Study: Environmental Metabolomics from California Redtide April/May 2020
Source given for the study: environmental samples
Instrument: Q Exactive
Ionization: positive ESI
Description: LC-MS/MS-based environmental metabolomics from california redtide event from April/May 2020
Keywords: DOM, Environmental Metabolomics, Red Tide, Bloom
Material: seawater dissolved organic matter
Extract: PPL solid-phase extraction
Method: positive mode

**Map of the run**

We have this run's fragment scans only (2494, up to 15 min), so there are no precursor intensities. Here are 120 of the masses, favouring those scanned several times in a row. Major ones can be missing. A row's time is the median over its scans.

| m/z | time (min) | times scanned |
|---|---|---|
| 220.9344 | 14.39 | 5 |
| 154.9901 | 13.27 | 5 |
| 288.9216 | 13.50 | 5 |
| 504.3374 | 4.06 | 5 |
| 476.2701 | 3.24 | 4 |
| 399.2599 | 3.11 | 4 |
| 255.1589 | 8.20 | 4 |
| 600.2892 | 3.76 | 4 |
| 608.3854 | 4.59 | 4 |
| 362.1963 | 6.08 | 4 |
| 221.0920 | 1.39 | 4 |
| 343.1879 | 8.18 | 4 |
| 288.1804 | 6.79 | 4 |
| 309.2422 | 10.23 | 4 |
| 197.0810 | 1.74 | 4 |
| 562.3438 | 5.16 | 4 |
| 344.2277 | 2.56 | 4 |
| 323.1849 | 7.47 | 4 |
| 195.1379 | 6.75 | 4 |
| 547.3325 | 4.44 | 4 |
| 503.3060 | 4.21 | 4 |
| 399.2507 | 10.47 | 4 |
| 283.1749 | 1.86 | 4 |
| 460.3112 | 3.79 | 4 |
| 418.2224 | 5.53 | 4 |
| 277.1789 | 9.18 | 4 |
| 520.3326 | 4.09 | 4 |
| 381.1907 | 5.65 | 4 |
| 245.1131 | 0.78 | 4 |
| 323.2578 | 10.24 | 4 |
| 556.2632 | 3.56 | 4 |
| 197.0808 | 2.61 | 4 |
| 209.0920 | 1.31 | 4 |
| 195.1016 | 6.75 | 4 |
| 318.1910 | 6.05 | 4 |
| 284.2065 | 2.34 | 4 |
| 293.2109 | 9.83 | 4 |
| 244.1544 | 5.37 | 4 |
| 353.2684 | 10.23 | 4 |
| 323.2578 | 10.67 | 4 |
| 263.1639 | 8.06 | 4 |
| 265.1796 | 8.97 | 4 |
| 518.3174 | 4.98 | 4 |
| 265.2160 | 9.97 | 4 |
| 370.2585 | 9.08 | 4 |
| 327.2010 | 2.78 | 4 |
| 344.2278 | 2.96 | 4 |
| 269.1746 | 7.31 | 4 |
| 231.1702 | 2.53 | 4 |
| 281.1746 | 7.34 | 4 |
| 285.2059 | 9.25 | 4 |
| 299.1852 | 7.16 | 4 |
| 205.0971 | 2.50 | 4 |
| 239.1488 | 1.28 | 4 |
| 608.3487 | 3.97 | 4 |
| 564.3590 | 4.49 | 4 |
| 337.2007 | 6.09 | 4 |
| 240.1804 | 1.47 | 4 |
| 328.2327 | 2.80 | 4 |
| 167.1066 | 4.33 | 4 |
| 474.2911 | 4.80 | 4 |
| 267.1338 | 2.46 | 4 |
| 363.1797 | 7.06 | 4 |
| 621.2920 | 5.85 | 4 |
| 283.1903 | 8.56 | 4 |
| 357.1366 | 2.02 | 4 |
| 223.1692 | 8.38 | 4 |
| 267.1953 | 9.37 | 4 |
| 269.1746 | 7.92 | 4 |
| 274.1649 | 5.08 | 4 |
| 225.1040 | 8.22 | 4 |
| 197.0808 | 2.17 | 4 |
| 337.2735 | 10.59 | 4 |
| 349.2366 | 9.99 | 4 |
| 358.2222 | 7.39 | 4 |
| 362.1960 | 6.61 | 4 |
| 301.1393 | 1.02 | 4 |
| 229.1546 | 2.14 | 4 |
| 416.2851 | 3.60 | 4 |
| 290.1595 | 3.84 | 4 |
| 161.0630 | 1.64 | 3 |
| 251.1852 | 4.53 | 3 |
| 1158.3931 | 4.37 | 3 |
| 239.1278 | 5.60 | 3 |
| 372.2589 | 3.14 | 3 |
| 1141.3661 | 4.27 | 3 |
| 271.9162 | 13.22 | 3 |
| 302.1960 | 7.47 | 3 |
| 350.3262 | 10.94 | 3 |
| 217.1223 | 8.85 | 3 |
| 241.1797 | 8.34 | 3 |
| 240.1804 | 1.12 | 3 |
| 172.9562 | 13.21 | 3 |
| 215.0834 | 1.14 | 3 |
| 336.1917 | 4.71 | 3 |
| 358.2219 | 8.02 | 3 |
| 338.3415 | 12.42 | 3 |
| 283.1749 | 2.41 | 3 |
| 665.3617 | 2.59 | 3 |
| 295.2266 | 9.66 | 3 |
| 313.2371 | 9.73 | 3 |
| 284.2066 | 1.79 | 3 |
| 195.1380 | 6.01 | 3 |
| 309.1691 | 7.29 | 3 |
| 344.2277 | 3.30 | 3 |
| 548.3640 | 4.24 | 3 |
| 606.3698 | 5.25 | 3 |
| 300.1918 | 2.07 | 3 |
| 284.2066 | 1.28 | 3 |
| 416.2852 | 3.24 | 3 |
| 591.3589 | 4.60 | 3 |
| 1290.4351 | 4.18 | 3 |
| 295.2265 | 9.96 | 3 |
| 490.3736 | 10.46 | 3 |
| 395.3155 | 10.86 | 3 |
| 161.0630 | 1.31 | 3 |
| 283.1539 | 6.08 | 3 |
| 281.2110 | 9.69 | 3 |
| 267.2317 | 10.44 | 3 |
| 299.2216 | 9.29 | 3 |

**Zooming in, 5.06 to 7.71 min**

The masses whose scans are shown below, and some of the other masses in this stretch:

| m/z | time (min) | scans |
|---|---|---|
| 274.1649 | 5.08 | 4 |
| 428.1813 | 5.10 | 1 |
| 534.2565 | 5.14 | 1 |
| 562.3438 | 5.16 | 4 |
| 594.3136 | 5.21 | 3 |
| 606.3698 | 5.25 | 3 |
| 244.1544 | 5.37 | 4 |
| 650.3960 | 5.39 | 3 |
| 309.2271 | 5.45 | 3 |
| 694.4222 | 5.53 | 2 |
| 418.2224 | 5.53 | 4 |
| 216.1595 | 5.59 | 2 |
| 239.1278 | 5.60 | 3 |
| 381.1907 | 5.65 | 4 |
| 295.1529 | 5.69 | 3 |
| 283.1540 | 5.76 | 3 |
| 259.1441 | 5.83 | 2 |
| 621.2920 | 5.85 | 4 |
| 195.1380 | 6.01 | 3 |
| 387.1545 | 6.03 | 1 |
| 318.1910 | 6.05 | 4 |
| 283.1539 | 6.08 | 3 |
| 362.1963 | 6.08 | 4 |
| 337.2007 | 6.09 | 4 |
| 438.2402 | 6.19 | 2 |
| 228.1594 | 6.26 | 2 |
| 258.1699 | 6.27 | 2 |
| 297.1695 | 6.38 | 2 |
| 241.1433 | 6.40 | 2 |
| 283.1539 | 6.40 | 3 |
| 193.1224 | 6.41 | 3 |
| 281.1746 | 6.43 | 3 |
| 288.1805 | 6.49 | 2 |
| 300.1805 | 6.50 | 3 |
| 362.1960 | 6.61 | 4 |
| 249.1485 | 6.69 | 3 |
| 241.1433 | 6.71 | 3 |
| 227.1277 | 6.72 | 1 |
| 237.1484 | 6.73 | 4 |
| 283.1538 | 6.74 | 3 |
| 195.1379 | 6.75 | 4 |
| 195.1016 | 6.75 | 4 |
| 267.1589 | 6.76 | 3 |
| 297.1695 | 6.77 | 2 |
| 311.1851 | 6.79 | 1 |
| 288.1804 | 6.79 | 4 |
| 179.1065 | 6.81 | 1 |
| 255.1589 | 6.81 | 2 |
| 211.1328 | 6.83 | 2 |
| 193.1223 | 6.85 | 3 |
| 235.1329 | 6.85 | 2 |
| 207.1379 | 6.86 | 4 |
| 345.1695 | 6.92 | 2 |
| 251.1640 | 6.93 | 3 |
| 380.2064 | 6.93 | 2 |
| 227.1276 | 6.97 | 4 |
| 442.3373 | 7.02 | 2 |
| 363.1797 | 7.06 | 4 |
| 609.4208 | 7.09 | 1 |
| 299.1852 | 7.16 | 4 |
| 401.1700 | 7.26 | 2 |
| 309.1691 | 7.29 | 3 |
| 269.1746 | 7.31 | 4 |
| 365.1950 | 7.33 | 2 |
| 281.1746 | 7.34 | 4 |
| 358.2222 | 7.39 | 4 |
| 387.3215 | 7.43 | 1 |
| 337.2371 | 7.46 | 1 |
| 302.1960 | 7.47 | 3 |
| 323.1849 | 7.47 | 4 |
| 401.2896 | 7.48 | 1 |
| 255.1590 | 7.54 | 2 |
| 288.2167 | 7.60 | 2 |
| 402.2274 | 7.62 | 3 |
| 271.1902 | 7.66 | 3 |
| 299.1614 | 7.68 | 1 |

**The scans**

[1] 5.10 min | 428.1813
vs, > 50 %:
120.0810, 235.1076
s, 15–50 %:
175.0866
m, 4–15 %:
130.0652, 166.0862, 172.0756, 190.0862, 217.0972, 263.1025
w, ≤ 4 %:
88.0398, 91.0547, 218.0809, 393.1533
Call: Likely Asp-Phe-Phe, NC(CC(=O)O)C(=O)NC(Cc1ccccc1)C(=O)NC(Cc1ccccc1)C(=O)O or a close isomer (C22H25N3O6, [M+H]+). Confidence 0.75.
Peak assignments:
  m/z 120.0810 C8H10N+
  m/z 130.0652 C9H8N+
  m/z 166.0862 C9H12NO2+
  m/z 172.0756 C11H10NO+
  m/z 175.0866 C10H11N2O+
  m/z 190.0862 C11H12NO2+
  m/z 217.0972 C12H13N2O2+
  m/z 235.1076 C12H15N2O3+ (loss of C10H11NO3)
  m/z 263.1025 C13H15N2O4+ (loss of C9H11NO2)

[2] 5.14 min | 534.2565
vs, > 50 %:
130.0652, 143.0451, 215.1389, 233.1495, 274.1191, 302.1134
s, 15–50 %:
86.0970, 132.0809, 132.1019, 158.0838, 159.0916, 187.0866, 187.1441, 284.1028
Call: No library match. Formula: undetermined. Fragments with one fitting formula: 159.0916 C10H11N2+, 143.0451 C5H7N2O3+, 132.1019 C6H14NO2+, 132.0809 C9H10N+, 130.0652 C9H8N+, 86.0970 C5H12N+.

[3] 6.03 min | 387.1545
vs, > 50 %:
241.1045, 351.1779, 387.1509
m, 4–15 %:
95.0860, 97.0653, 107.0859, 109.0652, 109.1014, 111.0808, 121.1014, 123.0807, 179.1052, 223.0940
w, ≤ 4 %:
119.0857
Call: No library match. Formula: undetermined. Mass differences fit HCl to 351.1779. Fragments with one fitting formula: 111.0808 C7H11O+, 109.1014 C8H13+, 109.0652 C7H9O+, 107.0859 C8H11+, 97.0653 C6H9O+, 95.0860 C7H11+.

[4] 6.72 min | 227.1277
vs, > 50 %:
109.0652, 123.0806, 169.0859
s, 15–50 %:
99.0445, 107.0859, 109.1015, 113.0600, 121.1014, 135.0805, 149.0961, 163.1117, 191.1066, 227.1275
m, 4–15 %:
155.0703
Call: C12H19O4+; most likely C12H18O4 as [M+H]+. No structure assigned. Confidence 0.84.
Peak assignments:
  m/z 99.0445 C5H7O2+ (loss of C7H12O2)
  m/z 107.0859 C8H11+ (loss of C4H8O4)
  m/z 109.0652 C7H9O+ (loss of C5H10O3)
  m/z 109.1015 C8H13+ (loss of C4H6O4)
  m/z 113.0600 C6H9O2+ (loss of C6H10O2)
  m/z 135.0805 C9H11O+ (loss of C3H8O3)
  m/z 149.0961 C10H13O+ (loss of C2H6O3)
  m/z 155.0703 C8H11O3+ (loss of C4H8O)
  m/z 163.1117 C11H15O+ (loss of CH2O2 + H2O)
  m/z 169.0859 C9H13O3+ (loss of C3H6O)
  m/z 191.1066 C12H15O2+ (loss of 2 H2O)
  m/z 227.1275 C12H19O4+ precursor

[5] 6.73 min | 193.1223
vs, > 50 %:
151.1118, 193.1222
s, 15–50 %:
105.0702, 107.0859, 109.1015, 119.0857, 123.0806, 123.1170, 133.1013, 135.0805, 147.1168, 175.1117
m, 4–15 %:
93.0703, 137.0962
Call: Ion formula C12H17O2+; adduct and structure open. Confidence 1.00.
Peak assignments:
  m/z 93.0703 C7H9+ (loss of C5H8O2)
  m/z 105.0702 C8H9+ (loss of C4H8O2)
  m/z 107.0859 C8H11+ (loss of C4H6O2)
  m/z 109.1015 C8H13+ (loss of C4H4O2)
  m/z 119.0857 C9H11+ (loss of C3H6O2)
  m/z 123.1170 C9H15+ (loss of C3H2O2)
  m/z 135.0805 C9H11O+ (loss of C3H6O)
  m/z 147.1168 C11H15+ (loss of CH2O2)
  m/z 151.1118 C10H15O+ (loss of C2H2O)
  m/z 175.1117 C12H15O+ (loss of H2O)
  m/z 193.1222 C12H17O2+ precursor

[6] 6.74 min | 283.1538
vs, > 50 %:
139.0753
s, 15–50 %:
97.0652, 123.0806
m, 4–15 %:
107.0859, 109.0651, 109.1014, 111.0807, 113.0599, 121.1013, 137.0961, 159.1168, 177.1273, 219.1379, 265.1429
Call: Ion formula C15H23O5+; adduct and structure open. Confidence 1.00.
Peak assignments:
  m/z 97.0652 C6H9O+ (loss of C9H14O4)
  m/z 107.0859 C8H11+ (loss of C7H12O5)
  m/z 109.0651 C7H9O+ (loss of C8H14O4)
  m/z 109.1014 C8H13+ (loss of C7H10O5)
  m/z 111.0807 C7H11O+ (loss of C8H12O4)
  m/z 113.0599 C6H9O2+ (loss of C9H14O3)
  m/z 139.0753 C8H11O2+ (loss of C7H12O3)
  m/z 159.1168 C12H15+ (loss of C3H8O5)
  m/z 177.1273 C12H17O+ (loss of C3H6O4)
  m/z 219.1379 C14H19O2+ (loss of CH2O2 + H2O)

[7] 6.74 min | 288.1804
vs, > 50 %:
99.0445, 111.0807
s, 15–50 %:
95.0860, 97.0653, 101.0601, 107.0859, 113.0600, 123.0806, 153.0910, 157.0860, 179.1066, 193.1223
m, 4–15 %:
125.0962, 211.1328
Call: Ion formula C14H26NO5+; adduct and structure open. Confidence 0.96.
Peak assignments:
  m/z 95.0860 C7H11+ (loss of C7H15NO5)
  m/z 97.0653 C6H9O+ (loss of C8H17NO4)
  m/z 99.0445 C5H7O2+ (loss of C9H19NO3)
  m/z 101.0601 C5H9O2+ (loss of C9H17NO3)
  m/z 107.0859 C8H11+ (loss of C6H15NO5)
  m/z 111.0807 C7H11O+ (loss of C7H15NO4)
  m/z 113.0600 C6H9O2+ (loss of C8H17NO3)
  m/z 125.0962 C8H13O+ (loss of C6H13NO4)
  m/z 153.0910 C9H13O2+ (loss of C5H13NO3)
  m/z 157.0860 C8H13O3+ (loss of C6H13NO2)
  m/z 179.1066 C11H15O2+
  m/z 193.1223 C12H17O2+
  m/z 211.1328 C12H19O3+ (loss of C2H7NO2)

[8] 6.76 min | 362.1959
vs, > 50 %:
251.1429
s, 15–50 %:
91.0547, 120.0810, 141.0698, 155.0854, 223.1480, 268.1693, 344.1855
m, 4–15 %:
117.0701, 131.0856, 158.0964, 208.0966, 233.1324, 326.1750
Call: Ion formula C20H28NO5+; adduct and structure open. Confidence 1.00.
Peak assignments:
  m/z 91.0547 C7H7+
  m/z 117.0701 C9H9+
  m/z 120.0810 C8H10N+
  m/z 131.0856 C10H11+
  m/z 141.0698 C11H9+
  m/z 155.0854 C12H11+
  m/z 158.0964 C11H12N+
  m/z 208.0966 C11H14NO3+ (loss of C9H14O2)
  m/z 223.1480 C17H19+ (loss of C3H9NO5)
  m/z 233.1324 C18H17+
  m/z 251.1429 C18H19O+
  m/z 268.1693 C18H22NO+ (loss of C2H6O4)
  m/z 326.1750 C20H24NO3+ (loss of 2 H2O)
  m/z 344.1855 C20H26NO4+ (loss of H2O)

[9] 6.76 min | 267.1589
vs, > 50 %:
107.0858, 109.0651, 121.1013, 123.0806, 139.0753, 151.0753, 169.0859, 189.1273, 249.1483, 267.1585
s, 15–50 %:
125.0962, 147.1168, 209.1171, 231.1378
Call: Ion formula C15H23O4+; adduct and structure open. Confidence 1.00.
Peak assignments:
  m/z 107.0858 C8H11+ (loss of C7H12O4)
  m/z 109.0651 C7H9O+ (loss of C8H14O3)
  m/z 125.0962 C8H13O+ (loss of C7H10O3)
  m/z 139.0753 C8H11O2+ (loss of C7H12O2)
  m/z 147.1168 C11H15+ (loss of C4H8O4)
  m/z 151.0753 C9H11O2+ (loss of C6H12O2)
  m/z 169.0859 C9H13O3+ (loss of C6H10O)
  m/z 189.1273 C13H17O+ (loss of C2H6O3)
  m/z 209.1171 C12H17O3+ (loss of C3H6O)
  m/z 231.1378 C15H19O2+ (loss of 2 H2O)
  m/z 249.1483 C15H21O3+ (loss of H2O)
  m/z 267.1585 C15H23O4+ precursor

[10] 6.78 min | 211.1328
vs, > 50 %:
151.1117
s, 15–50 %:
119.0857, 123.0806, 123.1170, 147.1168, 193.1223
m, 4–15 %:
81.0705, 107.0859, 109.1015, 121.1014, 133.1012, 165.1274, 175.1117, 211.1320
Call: Ion formula C12H19O3+; adduct and structure open. Confidence 1.00.
Peak assignments:
  m/z 81.0705 C6H9+ (loss of C6H10O3)
  m/z 107.0859 C8H11+ (loss of C4H8O3)
  m/z 109.1015 C8H13+ (loss of C4H6O3)
  m/z 119.0857 C9H11+ (loss of C3H8O3)
  m/z 123.1170 C9H15+ (loss of C3H4O3)
  m/z 147.1168 C11H15+ (loss of CH2O2 + H2O)
  m/z 151.1117 C10H15O+ (loss of C2H4O2)
  m/z 165.1274 C11H17O+ (loss of CH2O2)
  m/z 175.1117 C12H15O+ (loss of 2 H2O)
  m/z 193.1223 C12H17O2+ (loss of H2O)
  m/z 211.1320 C12H19O3+ precursor

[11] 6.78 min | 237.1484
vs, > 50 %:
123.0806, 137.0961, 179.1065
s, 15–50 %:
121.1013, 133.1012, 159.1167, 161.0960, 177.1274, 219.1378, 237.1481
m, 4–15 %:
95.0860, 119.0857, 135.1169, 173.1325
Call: Ion formula C14H21O3+; adduct and structure open. Confidence 1.00.
Peak assignments:
  m/z 95.0860 C7H11+ (loss of C7H10O3)
  m/z 119.0857 C9H11+ (loss of C5H10O3)
  m/z 135.1169 C10H15+ (loss of C4H6O3)
  m/z 159.1167 C12H15+ (loss of C2H6O3)
  m/z 161.0960 C11H13O+ (loss of C3H8O2)
  m/z 173.1325 C13H17+ (loss of CH2O2 + H2O)
  m/z 177.1274 C12H17O+ (loss of C2H4O2)
  m/z 179.1065 C11H15O2+ (loss of C3H6O)
  m/z 219.1378 C14H19O2+ (loss of H2O)
  m/z 237.1481 C14H21O3+ precursor

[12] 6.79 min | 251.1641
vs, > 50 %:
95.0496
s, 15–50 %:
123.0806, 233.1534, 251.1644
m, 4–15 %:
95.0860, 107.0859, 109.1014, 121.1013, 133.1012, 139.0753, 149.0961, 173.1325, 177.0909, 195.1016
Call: C15H23O3+; most likely C15H22O3 as [M+H]+. No structure assigned. Confidence 0.76.
Peak assignments:
  m/z 95.0496 C6H7O+ (loss of C9H16O2)
  m/z 95.0860 C7H11+ (loss of C8H12O3)
  m/z 107.0859 C8H11+ (loss of C7H12O3)
  m/z 109.1014 C8H13+ (loss of C7H10O3)
  m/z 139.0753 C8H11O2+ (loss of C7H12O)
  m/z 149.0961 C10H13O+ (loss of C5H10O2)
  m/z 173.1325 C13H17+ (loss of C2H6O3)
  m/z 177.0909 C11H13O2+ (loss of C4H10O)
  m/z 195.1016 C11H15O3+ (loss of C4H8)
  m/z 233.1534 C15H21O2+ (loss of H2O)
  m/z 251.1644 C15H23O3+ precursor

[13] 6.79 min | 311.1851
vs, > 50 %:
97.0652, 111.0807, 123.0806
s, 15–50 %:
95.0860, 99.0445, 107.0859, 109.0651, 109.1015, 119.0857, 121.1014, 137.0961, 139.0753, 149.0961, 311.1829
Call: Ion formula C17H27O5+; adduct and structure open. Confidence 0.93.
Peak assignments:
  m/z 95.0860 C7H11+
  m/z 97.0652 C6H9O+
  m/z 99.0445 C5H7O2+
  m/z 107.0859 C8H11+
  m/z 109.0651 C7H9O+
  m/z 109.1015 C8H13+
  m/z 111.0807 C7H11O+
  m/z 119.0857 C9H11+ (loss of C8H16O5)
  m/z 139.0753 C8H11O2+ (loss of C9H16O3)
  m/z 149.0961 C10H13O+ (loss of C7H14O4)
  m/z 311.1829 C17H27O5+ precursor

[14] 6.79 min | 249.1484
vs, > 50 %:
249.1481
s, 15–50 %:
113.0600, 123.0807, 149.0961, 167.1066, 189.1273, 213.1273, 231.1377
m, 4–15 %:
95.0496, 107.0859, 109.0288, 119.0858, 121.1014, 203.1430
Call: Ion formula C15H21O3+; adduct and structure open. Confidence 1.00.
Peak assignments:
  m/z 95.0496 C6H7O+ (loss of C9H14O2)
  m/z 107.0859 C8H11+ (loss of C7H10O3)
  m/z 109.0288 C6H5O2+ (loss of C9H16O)
  m/z 113.0600 C6H9O2+ (loss of C9H12O)
  m/z 119.0858 C9H11+ (loss of C6H10O3)
  m/z 149.0961 C10H13O+ (loss of C5H8O2)
  m/z 167.1066 C10H15O2+ (loss of C5H6O)
  m/z 189.1273 C13H17O+ (loss of C2H4O2)
  m/z 203.1430 C14H19O+ (loss of CH2O2)
  m/z 213.1273 C15H17O+ (loss of 2 H2O)
  m/z 231.1377 C15H19O2+ (loss of H2O)
  m/z 249.1481 C15H21O3+ precursor

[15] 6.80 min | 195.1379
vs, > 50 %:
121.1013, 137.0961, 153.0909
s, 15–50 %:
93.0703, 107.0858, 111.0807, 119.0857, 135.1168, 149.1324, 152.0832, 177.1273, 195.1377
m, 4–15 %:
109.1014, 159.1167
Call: Ion formula C12H19O2+; adduct and structure open. Confidence 1.00.
Peak assignments:
  m/z 93.0703 C7H9+ (loss of C5H10O2)
  m/z 107.0858 C8H11+ (loss of C4H8O2)
  m/z 109.1014 C8H13+ (loss of C4H6O2)
  m/z 111.0807 C7H11O+ (loss of C5H8O)
  m/z 119.0857 C9H11+ (loss of C3H8O2)
  m/z 135.1168 C10H15+ (loss of C2H4O2)
  m/z 149.1324 C11H17+ (loss of CH2O2)
  m/z 152.0832 C9H12O2+•
  m/z 153.0909 C9H13O2+ (loss of C3H6)
  m/z 159.1167 C12H15+ (loss of 2 H2O)
  m/z 177.1273 C12H17O+ (loss of H2O)
  m/z 195.1377 C12H19O2+ precursor

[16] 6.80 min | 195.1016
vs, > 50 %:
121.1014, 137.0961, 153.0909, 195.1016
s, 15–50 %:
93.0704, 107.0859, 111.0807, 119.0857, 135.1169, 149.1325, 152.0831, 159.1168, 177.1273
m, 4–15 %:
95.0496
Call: Ion formula C11H15O3+; adduct and structure open. Confidence 1.00.
Peak assignments:
  m/z 93.0704 C7H9+ (loss of C4H6O3)
  m/z 95.0496 C6H7O+ (loss of C5H8O2)
  m/z 107.0859 C8H11+ (loss of C3H4O3)
  m/z 111.0807 C7H11O+ (loss of C4H4O2)
  m/z 119.0857 C9H11+ (loss of C2H4O3)
  m/z 152.0831 C9H12O2+•
  m/z 153.0909 C9H13O2+ (loss of C2H2O)
  m/z 195.1016 C11H15O3+ precursor

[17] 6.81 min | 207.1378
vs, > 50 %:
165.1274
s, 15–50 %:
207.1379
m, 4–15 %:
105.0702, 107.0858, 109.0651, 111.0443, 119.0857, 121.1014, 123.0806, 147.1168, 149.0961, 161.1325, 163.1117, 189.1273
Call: Ion formula C13H19O2+; adduct and structure open. Confidence 1.00.
Peak assignments:
  m/z 105.0702 C8H9+ (loss of C5H10O2)
  m/z 107.0858 C8H11+ (loss of C5H8O2)
  m/z 109.0651 C7H9O+ (loss of C6H10O)
  m/z 111.0443 C6H7O2+ (loss of C7H12)
  m/z 119.0857 C9H11+ (loss of C4H8O2)
  m/z 147.1168 C11H15+ (loss of C2H4O2)
  m/z 149.0961 C10H13O+ (loss of C3H6O)
  m/z 161.1325 C12H17+ (loss of CH2O2)
  m/z 163.1117 C11H15O+ (loss of C2H4O)
  m/z 165.1274 C11H17O+ (loss of C2H2O)
  m/z 189.1273 C13H17O+ (loss of H2O)
  m/z 207.1379 C13H19O2+ precursor

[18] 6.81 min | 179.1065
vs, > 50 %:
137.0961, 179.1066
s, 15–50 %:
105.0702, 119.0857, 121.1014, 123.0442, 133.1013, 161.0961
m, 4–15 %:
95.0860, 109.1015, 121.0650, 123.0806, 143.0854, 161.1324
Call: Ion formula C11H15O2+; adduct and structure open. Possibly formed in the source. Confidence 1.00.
Peak assignments:
  m/z 95.0860 C7H11+ (loss of C4H4O2)
  m/z 105.0702 C8H9+ (loss of C3H6O2)
  m/z 109.1015 C8H13+ (loss of C3H2O2)
  m/z 119.0857 C9H11+ (loss of C2H4O2)
  m/z 121.0650 C8H9O+ (loss of C3H6O)
  m/z 123.0442 C7H7O2+ (loss of C4H8)
  m/z 143.0854 C11H11+ (loss of 2 H2O)
  m/z 161.0961 C11H13O+ (loss of H2O)
  m/z 179.1066 C11H15O2+ precursor

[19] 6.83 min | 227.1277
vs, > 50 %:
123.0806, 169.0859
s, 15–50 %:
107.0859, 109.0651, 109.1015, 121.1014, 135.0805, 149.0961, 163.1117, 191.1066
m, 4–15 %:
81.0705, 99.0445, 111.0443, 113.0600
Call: C12H19O4+; most likely C12H18O4 as [M+H]+. No structure assigned. Confidence 0.84.
Peak assignments:
  m/z 81.0705 C6H9+ (loss of C6H10O4)
  m/z 99.0445 C5H7O2+ (loss of C7H12O2)
  m/z 107.0859 C8H11+ (loss of C4H8O4)
  m/z 109.0651 C7H9O+ (loss of C5H10O3)
  m/z 109.1015 C8H13+ (loss of C4H6O4)
  m/z 111.0443 C6H7O2+ (loss of C6H12O2)
  m/z 113.0600 C6H9O2+ (loss of C6H10O2)
  m/z 135.0805 C9H11O+ (loss of C3H8O3)
  m/z 149.0961 C10H13O+ (loss of C2H6O3)
  m/z 163.1117 C11H15O+ (loss of CH2O2 + H2O)
  m/z 169.0859 C9H13O3+ (loss of C3H6O)
  m/z 191.1066 C12H15O2+ (loss of 2 H2O)

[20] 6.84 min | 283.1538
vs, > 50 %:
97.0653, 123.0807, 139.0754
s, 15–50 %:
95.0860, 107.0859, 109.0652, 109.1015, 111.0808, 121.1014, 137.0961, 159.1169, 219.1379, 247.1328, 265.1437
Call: C15H23O5+; most likely C15H22O5 as [M+H]+. No structure assigned. Confidence 0.80.
Ranked candidates for C15H22O5 [M+H]+:
  artemisinin, CC1CCC2C(C)C(=O)OC3OC4(C)CCC1C32OO4 (0.37)
  CC1CCC2CC(=O)OC3(C)OC4(C)CCC1C23OO4 (0.11)
  CC1CCC2C(C)C(=O)OC3OC4CC1C32OC4(C)O (0.10)
  other (0.42)
Peak assignments:
  m/z 95.0860 C7H11+ (loss of C8H12O5)
  m/z 97.0653 C6H9O+ (loss of C9H14O4)
  m/z 107.0859 C8H11+ (loss of C7H12O5)
  m/z 109.0652 C7H9O+ (loss of C8H14O4)
  m/z 109.1015 C8H13+ (loss of C7H10O5)
  m/z 111.0808 C7H11O+ (loss of C8H12O4)
  m/z 139.0754 C8H11O2+ (loss of C7H12O3)
  m/z 159.1169 C12H15+ (loss of C3H8O5)
  m/z 219.1379 C14H19O2+ (loss of CH2O2 + H2O)
  m/z 247.1328 C15H19O3+ (loss of 2 H2O)
  m/z 265.1437 C15H21O4+ (loss of H2O)

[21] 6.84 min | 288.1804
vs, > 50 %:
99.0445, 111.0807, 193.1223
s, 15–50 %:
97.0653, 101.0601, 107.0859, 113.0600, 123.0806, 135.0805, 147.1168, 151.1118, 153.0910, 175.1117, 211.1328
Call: Ion formula C14H26NO5+; adduct and structure open. Confidence 0.96.
Peak assignments:
  m/z 97.0653 C6H9O+ (loss of C8H17NO4)
  m/z 99.0445 C5H7O2+ (loss of C9H19NO3)
  m/z 101.0601 C5H9O2+ (loss of C9H17NO3)
  m/z 107.0859 C8H11+ (loss of C6H15NO5)
  m/z 111.0807 C7H11O+ (loss of C7H15NO4)
  m/z 113.0600 C6H9O2+ (loss of C8H17NO3)
  m/z 135.0805 C9H11O+
  m/z 147.1168 C11H15+
  m/z 151.1118 C10H15O+ (loss of C4H11NO4)
  m/z 153.0910 C9H13O2+ (loss of C5H13NO3)
  m/z 175.1117 C12H15O+
  m/z 193.1223 C12H17O2+
  m/z 211.1328 C12H19O3+ (loss of C2H7NO2)

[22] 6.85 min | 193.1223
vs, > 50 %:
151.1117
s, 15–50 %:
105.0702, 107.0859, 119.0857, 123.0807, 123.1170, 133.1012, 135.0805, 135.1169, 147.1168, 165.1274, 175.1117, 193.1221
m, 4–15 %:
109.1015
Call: Ion formula C12H17O2+; adduct and structure open. Confidence 1.00.
Peak assignments:
  m/z 105.0702 C8H9+ (loss of C4H8O2)
  m/z 107.0859 C8H11+ (loss of C4H6O2)
  m/z 109.1015 C8H13+ (loss of C4H4O2)
  m/z 119.0857 C9H11+ (loss of C3H6O2)
  m/z 123.1170 C9H15+ (loss of C3H2O2)
  m/z 135.0805 C9H11O+ (loss of C3H6O)
  m/z 135.1169 C10H15+ (loss of C2H2O2)
  m/z 147.1168 C11H15+ (loss of CH2O2)
  m/z 151.1117 C10H15O+ (loss of C2H2O)
  m/z 165.1274 C11H17O+ (loss of CO)
  m/z 175.1117 C12H15O+ (loss of H2O)
  m/z 193.1221 C12H17O2+ precursor

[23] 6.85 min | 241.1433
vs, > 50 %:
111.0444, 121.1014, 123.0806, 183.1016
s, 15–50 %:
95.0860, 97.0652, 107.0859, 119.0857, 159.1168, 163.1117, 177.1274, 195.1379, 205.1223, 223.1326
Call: C13H21O4+; most likely C13H20O4 as [M+H]+. No structure assigned. Confidence 0.81.
Peak assignments:
  m/z 95.0860 C7H11+ (loss of C6H10O4)
  m/z 97.0652 C6H9O+ (loss of C7H12O3)
  m/z 107.0859 C8H11+ (loss of C5H10O4)
  m/z 111.0444 C6H7O2+ (loss of C7H14O2)
  m/z 119.0857 C9H11+ (loss of C4H10O4)
  m/z 159.1168 C12H15+
  m/z 163.1117 C11H15O+ (loss of C2H6O3)
  m/z 177.1274 C12H17O+ (loss of CH2O2 + H2O)
  m/z 183.1016 C10H15O3+ (loss of C3H6O)
  m/z 195.1379 C12H19O2+ (loss of CH2O2)
  m/z 205.1223 C13H17O2+ (loss of 2 H2O)
  m/z 223.1326 C13H19O3+ (loss of H2O)

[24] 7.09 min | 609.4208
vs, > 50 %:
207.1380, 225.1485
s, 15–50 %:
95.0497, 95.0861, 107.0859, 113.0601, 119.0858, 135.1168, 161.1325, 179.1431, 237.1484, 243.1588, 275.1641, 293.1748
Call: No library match. Ranked ion formulas (unconfirmed): C31H61O11+, score 0.79. Top candidate: [M+H]+ of C31H60O11. If C31H61O11+: assigned product ions: 293.1748 C17H25O4+, 275.1641 C17H23O3+, 243.1588 C13H23O4+, 237.1484 C14H21O3+, 225.1485 C13H21O3+, 207.1380 C13H19O2+, 179.1431 C12H19O+, 161.1325 C12H17+, 135.1168 C10H15+, 119.0858 C9H11+, 113.0601 C6H9O2+, 107.0859 C8H11+, 95.0861 C7H11+, 95.0497 C6H7O+.

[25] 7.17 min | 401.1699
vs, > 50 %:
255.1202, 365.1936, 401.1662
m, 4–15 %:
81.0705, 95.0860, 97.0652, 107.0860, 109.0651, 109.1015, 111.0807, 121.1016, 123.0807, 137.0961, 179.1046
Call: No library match. Ranked ion formulas (unconfirmed): C24H30ClOS+, score 0.14. Mass differences fit HCl to 365.1936. Fragments with one fitting formula: 111.0807 C7H11O+, 109.1015 C8H13+, 109.0651 C7H9O+, 107.0860 C8H11+, 97.0652 C6H9O+, 95.0860 C7H11+, 81.0705 C6H9+.

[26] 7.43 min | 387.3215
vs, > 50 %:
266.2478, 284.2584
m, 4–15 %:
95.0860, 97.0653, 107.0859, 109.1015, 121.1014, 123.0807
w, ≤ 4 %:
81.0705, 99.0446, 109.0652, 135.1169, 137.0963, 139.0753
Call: C21H43N2O4+; most likely C21H42N2O4 as [M+H]+. No structure assigned. Confidence 0.77.
Ranked candidates for C21H42N2O4 [M+H]+:
  CCCCCCCCCCCC(O)CC(=O)NCCC[N+](C)(C)CC(=O)[O-] (in silico) (0.07)
  C[N+](C)(CCCNC(=O)CCCCCCCCCCCCCO)CC(=O)[O-] (in silico) (0.03)
  other (0.90)
Peak assignments:
  m/z 95.0860 C7H11+
  m/z 97.0653 C6H9O+
  m/z 107.0859 C8H11+
  m/z 109.1015 C8H13+
  m/z 266.2478 C17H32NO+ (loss of C4H11NO3)
  m/z 284.2584 C17H34NO2+ (loss of C4H9NO2)

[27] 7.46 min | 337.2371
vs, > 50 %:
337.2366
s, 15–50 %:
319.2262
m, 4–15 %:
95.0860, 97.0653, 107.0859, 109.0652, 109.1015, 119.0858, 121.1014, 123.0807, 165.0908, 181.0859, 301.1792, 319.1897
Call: C20H33O4+; most likely C20H32O4 as [M+H]+. No structure assigned. Confidence 0.84.
Peak assignments:
  m/z 95.0860 C7H11+
  m/z 97.0653 C6H9O+
  m/z 107.0859 C8H11+
  m/z 109.0652 C7H9O+
  m/z 109.1015 C8H13+
  m/z 119.0858 C9H11+
  m/z 165.0908 C10H13O2+ (loss of C10H20O2)
  m/z 181.0859 C10H13O3+ (loss of C10H20O)
  m/z 337.2366 C20H33O4+ precursor

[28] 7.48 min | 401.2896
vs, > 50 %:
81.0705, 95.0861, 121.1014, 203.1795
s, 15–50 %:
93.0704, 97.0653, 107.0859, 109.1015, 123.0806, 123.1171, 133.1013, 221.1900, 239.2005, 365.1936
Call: Ion formula probably C22H41O6+. Confidence 0.60.
Peak assignments:
  m/z 81.0705 C6H9+
  m/z 93.0704 C7H9+
  m/z 95.0861 C7H11+
  m/z 97.0653 C6H9O+
  m/z 107.0859 C8H11+
  m/z 109.1015 C8H13+
  m/z 123.1171 C9H15+
  m/z 203.1795 C15H23+
  m/z 221.1900 C15H25O+ (loss of C7H16O5)
  m/z 239.2005 C15H27O2+ (loss of C7H14O4)

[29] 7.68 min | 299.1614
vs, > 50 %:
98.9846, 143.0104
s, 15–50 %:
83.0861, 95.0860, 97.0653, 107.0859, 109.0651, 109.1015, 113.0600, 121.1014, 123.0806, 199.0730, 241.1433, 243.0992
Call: Tentatively Bis(2-butoxyethyl) hydrogen phosphate, CCCCOCCOP(=O)(O)OCCOCCCC or a related isomer (C12H27O6P, [M+H]+). Confidence 0.53.
Ranked candidates for C12H27O6P [M+H]+:
  Bis(2-butoxyethyl) hydrogen phosphate, CCCCOCCOP(=O)(O)OCCOCCCC (0.14)
  other (0.86)
Peak assignments:
  m/z 83.0861 C6H11+
  m/z 95.0860 C7H11+
  m/z 97.0653 C6H9O+
  m/z 98.9846 H4O4P+
  m/z 107.0859 C8H11+
  m/z 109.0651 C7H9O+
  m/z 109.1015 C8H13+
  m/z 113.0600 C6H9O2+
  m/z 143.0104 C2H8O5P+ (loss of C10H20O)
  m/z 199.0730 C6H16O5P+ (loss of C6H12O)
  m/z 243.0992 C8H20O6P+ (loss of C4H8)

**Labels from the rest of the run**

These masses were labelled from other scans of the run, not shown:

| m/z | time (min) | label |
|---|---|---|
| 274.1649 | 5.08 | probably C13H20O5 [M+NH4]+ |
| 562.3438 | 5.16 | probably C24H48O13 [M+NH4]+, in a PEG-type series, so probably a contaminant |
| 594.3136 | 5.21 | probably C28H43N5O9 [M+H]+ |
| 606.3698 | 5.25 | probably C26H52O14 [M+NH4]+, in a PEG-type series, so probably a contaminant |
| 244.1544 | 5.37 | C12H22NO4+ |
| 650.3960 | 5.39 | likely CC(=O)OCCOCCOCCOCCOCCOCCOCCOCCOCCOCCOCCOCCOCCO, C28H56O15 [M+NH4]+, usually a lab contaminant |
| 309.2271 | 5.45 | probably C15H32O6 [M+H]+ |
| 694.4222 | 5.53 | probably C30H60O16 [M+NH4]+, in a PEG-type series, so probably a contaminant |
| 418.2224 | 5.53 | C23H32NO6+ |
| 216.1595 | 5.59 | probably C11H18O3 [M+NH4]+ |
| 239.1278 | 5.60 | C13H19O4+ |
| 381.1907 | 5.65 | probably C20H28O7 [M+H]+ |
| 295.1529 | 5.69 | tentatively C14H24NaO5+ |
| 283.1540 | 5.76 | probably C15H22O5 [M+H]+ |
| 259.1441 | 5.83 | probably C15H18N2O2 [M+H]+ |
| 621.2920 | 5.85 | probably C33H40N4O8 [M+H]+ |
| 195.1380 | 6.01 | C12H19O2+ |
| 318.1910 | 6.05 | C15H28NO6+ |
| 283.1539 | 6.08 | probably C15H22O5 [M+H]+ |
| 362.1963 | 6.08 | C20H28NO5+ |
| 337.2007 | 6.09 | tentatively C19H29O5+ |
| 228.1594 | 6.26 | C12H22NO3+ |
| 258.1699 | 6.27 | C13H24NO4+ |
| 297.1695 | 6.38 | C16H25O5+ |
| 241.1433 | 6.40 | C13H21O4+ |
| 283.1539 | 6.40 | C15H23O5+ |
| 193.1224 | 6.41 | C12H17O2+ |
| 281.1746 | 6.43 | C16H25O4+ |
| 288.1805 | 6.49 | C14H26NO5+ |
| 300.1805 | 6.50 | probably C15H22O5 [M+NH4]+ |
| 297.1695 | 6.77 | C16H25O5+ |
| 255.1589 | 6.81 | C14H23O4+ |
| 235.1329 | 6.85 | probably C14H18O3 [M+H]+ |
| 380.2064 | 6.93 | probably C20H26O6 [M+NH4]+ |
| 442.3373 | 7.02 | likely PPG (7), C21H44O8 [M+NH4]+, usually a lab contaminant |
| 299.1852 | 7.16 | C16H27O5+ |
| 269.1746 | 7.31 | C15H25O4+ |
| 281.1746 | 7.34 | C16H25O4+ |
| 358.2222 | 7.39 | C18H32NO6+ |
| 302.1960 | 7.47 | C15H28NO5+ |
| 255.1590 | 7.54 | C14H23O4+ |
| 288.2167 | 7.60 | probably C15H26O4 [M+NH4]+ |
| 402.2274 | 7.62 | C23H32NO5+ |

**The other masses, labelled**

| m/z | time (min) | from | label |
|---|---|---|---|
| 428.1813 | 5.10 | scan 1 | likely Asp-Phe-Phe or an isomer, C22H25N3O6 [M+H]+ |
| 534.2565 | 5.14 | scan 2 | unknown |
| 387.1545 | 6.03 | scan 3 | unknown |
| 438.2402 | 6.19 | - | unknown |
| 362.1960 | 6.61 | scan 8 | C20H28NO5+ |
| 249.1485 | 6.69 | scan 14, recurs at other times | C15H21O3+ (perhaps background, or a peak's tail) |
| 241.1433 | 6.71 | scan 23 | probably C13H20O4 [M+H]+ |
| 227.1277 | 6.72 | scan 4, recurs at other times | probably C12H18O4 [M+H]+ (perhaps background, or a peak's tail) |
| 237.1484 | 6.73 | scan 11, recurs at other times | C14H21O3+ (perhaps background, or a peak's tail) |
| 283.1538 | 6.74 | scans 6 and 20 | probably C15H22O5 [M+H]+ |
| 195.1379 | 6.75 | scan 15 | C12H19O2+ |
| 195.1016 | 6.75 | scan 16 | C11H15O3+ |
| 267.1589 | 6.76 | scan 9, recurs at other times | C15H23O4+ (perhaps background, or a peak's tail) |
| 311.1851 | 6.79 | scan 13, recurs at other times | C17H27O5+ (perhaps background, or a peak's tail) |
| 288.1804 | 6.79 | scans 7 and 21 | C14H26NO5+ |
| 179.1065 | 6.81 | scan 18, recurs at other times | C11H15O2+ (perhaps background, or a peak's tail) |
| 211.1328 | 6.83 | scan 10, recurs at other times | C12H19O3+ (perhaps background, or a peak's tail) |
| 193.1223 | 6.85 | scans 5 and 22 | C12H17O2+ |
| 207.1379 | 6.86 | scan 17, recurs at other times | C13H19O2+ (perhaps background, or a peak's tail) |
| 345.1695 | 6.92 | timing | probably [M+H-H2O]+ of the molecule that gives 380.2064 (C20H26O6) |
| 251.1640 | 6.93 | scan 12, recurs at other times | probably C15H22O3 [M+H]+ (perhaps background, or a peak's tail) |
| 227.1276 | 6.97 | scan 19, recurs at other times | probably C12H18O4 [M+H]+ (perhaps background, or a peak's tail) |
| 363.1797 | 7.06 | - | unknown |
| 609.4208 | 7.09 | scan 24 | unknown |
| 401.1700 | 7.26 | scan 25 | unknown |
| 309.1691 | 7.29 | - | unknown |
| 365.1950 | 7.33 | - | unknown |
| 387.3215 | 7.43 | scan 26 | probably C21H42N2O4 [M+H]+ |
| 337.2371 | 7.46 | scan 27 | probably C20H32O4 [M+H]+ |
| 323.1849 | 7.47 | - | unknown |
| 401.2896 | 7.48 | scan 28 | tentatively C22H41O6+ |
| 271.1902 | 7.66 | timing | probably [M+H]+ of the molecule that gives 288.2167 (C15H26O4) |
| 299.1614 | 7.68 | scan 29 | tentatively Bis(2-butoxyethyl) hydrogen phosphate or an isomer, C12H27O6P [M+H]+, usually a lab contaminant |

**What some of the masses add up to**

- At 6.93 min, 2 masses probably come from one molecule, C20H26O6: 380.2064 [M+NH4]+ and 345.1695 [M+H-H2O]+.
- At 7.60 min, 2 masses probably come from one molecule, C15H26O4: 288.2167 [M+NH4]+ and 271.1902 [M+H]+.